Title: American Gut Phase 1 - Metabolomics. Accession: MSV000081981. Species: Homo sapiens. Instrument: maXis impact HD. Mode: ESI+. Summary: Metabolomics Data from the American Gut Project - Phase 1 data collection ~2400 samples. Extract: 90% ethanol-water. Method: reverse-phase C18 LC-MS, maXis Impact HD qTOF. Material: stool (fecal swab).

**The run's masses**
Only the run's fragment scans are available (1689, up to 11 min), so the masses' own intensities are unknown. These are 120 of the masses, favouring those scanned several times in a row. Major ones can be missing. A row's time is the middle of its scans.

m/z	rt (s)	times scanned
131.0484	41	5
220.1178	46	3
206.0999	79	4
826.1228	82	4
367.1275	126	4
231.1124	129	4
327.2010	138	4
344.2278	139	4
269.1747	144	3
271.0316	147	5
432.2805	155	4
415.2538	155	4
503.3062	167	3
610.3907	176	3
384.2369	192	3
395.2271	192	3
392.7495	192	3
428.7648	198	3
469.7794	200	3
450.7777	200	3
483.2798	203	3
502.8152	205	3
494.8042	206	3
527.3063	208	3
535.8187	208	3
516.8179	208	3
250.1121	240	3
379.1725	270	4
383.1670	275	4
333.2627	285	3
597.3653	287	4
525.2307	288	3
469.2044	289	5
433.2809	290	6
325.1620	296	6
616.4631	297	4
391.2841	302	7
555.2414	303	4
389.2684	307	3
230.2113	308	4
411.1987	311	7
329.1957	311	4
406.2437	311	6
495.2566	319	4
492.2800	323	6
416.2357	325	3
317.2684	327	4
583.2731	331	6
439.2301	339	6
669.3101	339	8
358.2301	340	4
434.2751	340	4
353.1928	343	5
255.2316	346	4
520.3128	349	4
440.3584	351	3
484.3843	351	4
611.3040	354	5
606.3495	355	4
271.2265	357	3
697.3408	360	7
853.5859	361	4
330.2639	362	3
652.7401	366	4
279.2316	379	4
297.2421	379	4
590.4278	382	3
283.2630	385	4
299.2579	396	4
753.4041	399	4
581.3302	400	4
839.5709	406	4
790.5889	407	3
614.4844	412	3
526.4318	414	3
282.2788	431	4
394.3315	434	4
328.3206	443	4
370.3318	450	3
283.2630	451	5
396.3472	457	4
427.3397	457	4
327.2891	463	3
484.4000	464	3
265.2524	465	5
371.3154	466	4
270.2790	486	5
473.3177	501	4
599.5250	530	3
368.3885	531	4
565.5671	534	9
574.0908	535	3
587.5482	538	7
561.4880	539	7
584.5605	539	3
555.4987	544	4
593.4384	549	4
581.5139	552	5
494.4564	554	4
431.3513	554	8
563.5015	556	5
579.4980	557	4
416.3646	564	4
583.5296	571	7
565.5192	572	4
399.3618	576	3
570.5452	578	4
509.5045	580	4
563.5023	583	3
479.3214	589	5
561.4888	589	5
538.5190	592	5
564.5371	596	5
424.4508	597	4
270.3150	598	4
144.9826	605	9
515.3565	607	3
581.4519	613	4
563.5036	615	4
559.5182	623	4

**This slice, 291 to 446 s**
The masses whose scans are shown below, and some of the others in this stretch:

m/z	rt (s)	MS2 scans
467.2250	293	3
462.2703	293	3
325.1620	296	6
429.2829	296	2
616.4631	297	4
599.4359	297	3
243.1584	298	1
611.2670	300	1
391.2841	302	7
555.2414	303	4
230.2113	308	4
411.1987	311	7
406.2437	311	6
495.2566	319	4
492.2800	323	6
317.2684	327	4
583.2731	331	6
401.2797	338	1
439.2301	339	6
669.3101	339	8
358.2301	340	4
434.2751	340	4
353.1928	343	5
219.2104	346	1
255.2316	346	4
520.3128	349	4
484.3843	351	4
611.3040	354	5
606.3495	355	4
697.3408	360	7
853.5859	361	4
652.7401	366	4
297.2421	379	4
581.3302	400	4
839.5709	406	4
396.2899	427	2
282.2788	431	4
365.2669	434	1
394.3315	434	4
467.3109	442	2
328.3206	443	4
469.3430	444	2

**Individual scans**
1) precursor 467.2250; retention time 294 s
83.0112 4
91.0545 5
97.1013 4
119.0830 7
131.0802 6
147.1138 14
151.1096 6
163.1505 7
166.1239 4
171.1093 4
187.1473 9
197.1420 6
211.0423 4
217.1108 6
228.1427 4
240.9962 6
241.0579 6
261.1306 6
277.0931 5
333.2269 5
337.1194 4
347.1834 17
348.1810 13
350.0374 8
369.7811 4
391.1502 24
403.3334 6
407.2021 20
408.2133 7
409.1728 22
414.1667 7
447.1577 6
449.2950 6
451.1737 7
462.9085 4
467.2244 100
Ion formula probably C22H36NaO9+. A better scan would help confirm this.

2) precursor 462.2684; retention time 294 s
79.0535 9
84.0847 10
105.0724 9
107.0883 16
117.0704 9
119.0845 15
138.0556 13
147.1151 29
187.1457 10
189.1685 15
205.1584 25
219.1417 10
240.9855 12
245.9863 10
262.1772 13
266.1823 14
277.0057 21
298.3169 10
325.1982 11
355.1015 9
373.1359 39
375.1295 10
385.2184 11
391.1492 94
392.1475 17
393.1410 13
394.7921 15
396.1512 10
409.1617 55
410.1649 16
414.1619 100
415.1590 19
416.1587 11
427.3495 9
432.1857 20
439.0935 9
Ion formula probably C22H40NO9+. A better scan would help confirm this. Some main peaks are unassigned, so the spectrum may be mixed.

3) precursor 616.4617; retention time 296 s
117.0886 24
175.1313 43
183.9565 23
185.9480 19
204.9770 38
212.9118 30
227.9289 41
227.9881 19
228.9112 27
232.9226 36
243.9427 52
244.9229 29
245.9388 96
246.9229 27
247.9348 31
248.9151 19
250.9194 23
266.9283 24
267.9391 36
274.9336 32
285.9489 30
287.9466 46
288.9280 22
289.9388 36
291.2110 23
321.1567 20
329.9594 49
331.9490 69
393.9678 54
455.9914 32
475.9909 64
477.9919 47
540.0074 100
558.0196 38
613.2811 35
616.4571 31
Ion formula probably C30H66NO11+. A better scan would help confirm this. Some main peaks are unassigned, so the spectrum may be mixed.

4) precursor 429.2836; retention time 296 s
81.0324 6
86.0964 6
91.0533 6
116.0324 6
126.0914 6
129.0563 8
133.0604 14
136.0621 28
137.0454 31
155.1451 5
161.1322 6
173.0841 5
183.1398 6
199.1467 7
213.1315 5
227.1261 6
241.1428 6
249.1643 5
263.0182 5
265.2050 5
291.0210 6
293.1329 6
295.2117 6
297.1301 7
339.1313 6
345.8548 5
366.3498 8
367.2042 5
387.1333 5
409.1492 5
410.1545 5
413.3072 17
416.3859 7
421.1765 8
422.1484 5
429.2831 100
Small ions: 161.1322 C12H17+, 137.0454 C5H5N4O+, 126.0914 C7H12NO+, 86.0964 C5H12N+. Commonly read as 86.0964 (leucine or isoleucine immonium), though other structures fit.

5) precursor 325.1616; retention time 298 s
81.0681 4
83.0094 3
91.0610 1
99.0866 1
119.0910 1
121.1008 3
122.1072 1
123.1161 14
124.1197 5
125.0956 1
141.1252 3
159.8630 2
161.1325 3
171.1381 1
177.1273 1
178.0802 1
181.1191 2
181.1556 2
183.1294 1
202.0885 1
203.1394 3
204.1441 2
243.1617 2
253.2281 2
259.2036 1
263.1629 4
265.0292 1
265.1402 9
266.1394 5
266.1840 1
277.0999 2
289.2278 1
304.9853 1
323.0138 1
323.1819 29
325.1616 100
Ion formula probably C15H26NaO6+. A better scan would help confirm this.

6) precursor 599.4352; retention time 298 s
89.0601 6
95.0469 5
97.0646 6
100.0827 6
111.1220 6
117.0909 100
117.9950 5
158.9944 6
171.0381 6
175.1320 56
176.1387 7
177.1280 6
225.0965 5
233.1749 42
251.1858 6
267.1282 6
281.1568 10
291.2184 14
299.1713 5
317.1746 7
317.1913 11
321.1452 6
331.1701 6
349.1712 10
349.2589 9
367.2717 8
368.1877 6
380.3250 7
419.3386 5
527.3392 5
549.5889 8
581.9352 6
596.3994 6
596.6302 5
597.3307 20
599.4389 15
[M+H]+ of C30H62O11; best candidate, uncertain: PPG (10), CC(O)COC(C)COC(C)COC(C)COC(C)COC(C)COC(C)COC(C)COC(C)COC(C)CO. Class: Organooxygen compounds.
Fragment ions: 89.0601 C4H9O2+ | 97.0646 C6H9O+ | 117.0909 C6H13O2+ | 175.1320 C9H19O3+ | 225.0965 C8H17O7+ | 233.1749 C12H25O4+ | 317.1746 C19H25O4+ | 349.2589 C18H37O6+ | 527.3392 C25H51O11+ (loss of C5H12) | 599.4389 C30H63O11+ precursor
Possible structures for C30H62O11 [M+H]+ (probability): PPG (10), CC(O)COC(C)COC(C)COC(C)COC(C)COC(C)COC(C)COC(C)COC(C)COC(C)CO (63%) | CC(O)COC(C)COC(C)COC(C)COC(C)COCC(C)OCC(C)OCC(C)OCC(C)OCC(C)O (17%) | other (20%)

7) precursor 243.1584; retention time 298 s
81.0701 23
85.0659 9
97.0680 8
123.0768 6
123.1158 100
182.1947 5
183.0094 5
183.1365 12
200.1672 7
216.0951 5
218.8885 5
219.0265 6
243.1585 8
Ion C13H23O4+, likely [M+H]+ of C13H22O4; structure open. A better scan would help confirm this.
Fragment ions: 81.0701 C6H9+ (loss of C7H14O4) | 123.1158 C9H15+ (loss of C4H8O4) | 183.1365 C11H19O2+ (loss of C2H4O2) | 243.1585 C13H23O4+ precursor

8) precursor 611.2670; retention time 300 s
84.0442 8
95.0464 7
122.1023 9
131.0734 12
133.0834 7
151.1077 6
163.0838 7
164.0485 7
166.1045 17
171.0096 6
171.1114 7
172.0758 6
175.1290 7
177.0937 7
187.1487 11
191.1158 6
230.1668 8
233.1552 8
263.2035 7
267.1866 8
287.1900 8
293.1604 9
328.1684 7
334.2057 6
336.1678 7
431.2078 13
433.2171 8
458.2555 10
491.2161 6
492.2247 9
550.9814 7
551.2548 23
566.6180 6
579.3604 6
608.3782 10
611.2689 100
Ion formula probably C30H43O13+. A better scan would help confirm this.

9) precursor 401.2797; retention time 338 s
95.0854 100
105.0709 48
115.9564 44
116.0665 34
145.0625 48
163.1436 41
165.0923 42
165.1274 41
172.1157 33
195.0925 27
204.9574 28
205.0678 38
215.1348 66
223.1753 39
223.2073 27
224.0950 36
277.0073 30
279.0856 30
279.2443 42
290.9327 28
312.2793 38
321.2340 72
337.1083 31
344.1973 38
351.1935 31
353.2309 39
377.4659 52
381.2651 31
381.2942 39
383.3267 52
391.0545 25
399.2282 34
Small ions: 165.1274 C11H17O+, 163.1436 C7H19N2O2+, 95.0854 C7H11+.

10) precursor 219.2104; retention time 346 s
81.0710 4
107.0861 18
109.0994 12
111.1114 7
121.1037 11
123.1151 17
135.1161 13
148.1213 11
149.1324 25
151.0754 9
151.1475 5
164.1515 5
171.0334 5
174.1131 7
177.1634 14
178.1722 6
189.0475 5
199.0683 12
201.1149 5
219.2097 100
Composition C16H27+; not identified further.

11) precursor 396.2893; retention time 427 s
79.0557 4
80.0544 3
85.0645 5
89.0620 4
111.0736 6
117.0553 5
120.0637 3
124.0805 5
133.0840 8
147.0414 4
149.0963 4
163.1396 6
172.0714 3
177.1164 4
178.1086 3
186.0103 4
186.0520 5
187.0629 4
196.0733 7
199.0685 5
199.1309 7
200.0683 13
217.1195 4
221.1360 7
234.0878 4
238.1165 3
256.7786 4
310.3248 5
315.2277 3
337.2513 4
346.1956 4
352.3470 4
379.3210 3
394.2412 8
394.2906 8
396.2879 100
Small ions: 172.0714 C6H10N3O3+, 85.0645 C5H9O+.

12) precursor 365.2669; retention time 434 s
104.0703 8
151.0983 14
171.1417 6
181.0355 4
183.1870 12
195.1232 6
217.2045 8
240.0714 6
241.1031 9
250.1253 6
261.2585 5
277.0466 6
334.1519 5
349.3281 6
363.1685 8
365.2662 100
Composition C20H38NaO4+; not identified further. This ion alone may not settle the call.

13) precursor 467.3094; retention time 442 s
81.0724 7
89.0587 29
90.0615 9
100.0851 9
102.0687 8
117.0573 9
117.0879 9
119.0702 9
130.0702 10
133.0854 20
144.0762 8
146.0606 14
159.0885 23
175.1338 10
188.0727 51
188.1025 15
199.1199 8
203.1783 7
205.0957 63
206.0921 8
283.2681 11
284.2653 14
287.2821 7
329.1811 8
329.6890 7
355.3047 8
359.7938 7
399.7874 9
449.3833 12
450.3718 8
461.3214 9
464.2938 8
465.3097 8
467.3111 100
Small ions: 144.0762 C5H10N3O2+, 133.0854 C6H13O3+, 119.0702 C5H11O3+. Commonly read as 133.0854 (polyethylene glycol unit), though other structures fit.

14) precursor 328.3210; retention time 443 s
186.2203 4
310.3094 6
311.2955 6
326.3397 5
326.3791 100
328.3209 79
Ion formula probably C20H42NO2+.

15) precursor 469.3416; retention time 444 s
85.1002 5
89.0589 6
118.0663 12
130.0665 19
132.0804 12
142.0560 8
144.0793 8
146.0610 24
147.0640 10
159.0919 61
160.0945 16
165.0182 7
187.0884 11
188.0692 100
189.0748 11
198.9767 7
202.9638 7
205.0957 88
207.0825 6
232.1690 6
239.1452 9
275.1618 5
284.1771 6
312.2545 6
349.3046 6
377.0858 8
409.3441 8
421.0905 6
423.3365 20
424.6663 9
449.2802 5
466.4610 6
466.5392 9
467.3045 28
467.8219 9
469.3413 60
Tentatively the lipid FA 18:1 amide of tryptophan (C29H44N2O3, [M+H]+). A better scan would help confirm this.
Fragment ions: 85.1002 C6H13+ | 132.0804 C9H10N+ | 159.0919 C10H11N2+ | 188.0692 C11H10NO2+ | 205.0957 C11H13N2O2+ | 232.1690 C15H22NO+ | 423.3365 C28H43N2O+ (loss of CH2O2) | 469.3413 C29H45N2O3+ precursor

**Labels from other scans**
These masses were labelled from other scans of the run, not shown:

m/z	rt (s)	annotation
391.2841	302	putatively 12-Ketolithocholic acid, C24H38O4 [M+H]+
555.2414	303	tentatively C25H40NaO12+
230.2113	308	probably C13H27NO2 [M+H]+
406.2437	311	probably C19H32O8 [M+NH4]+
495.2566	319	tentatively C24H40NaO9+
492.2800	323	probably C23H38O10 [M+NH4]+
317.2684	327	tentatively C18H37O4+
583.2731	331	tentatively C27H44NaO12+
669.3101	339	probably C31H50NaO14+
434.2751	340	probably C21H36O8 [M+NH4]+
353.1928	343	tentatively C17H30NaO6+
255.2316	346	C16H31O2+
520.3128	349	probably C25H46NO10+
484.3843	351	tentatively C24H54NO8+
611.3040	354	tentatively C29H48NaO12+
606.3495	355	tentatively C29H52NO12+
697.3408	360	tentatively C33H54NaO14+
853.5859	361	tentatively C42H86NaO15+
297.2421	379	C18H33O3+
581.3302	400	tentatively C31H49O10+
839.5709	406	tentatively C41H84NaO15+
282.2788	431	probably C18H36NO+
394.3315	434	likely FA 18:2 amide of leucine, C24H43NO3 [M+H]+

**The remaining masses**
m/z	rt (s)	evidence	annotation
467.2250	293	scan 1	tentatively C22H36NaO9+
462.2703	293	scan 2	tentatively C22H40NO9+ (the spectrum may be mixed)
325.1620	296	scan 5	tentatively C15H26NaO6+
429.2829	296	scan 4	unassigned
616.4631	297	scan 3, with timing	probably [M+NH4]+ of the molecule that gives 599.4359 (tentatively PPG (10)), usually a lab contaminant
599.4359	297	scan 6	tentatively PPG (10), C30H62O11 [M+H]+, usually a lab contaminant
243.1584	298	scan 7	probably C13H22O4 [M+H]+
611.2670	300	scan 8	tentatively C30H43O13+
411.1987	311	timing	probably [M+Na]+ of the molecule that gives 406.2437 (C19H32O8)
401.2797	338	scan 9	unassigned
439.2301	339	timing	probably [M+Na]+ of the molecule that gives 434.2751 (C21H36O8)
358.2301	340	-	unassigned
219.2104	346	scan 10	probably C16H27+
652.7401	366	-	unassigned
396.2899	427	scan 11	unassigned
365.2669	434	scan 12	probably C20H38NaO4+
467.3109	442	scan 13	unassigned
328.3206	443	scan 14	tentatively C20H42NO2+
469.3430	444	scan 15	tentatively FA 18:1 amide of tryptophan, C29H44N2O3 [M+H]+

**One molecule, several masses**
- At 297 s, 2 masses probably come from one molecule, tentatively PPG (10) (C30H62O11), usually a lab contaminant: 599.4359 [M+H]+ and 616.4631 [M+NH4]+.
- At 311 s, 2 masses probably come from one molecule, C19H32O8: 406.2437 [M+NH4]+ and 411.1987 [M+Na]+.
- At 340 s, 2 masses probably come from one molecule, C21H36O8: 434.2751 [M+NH4]+ and 439.2301 [M+Na]+.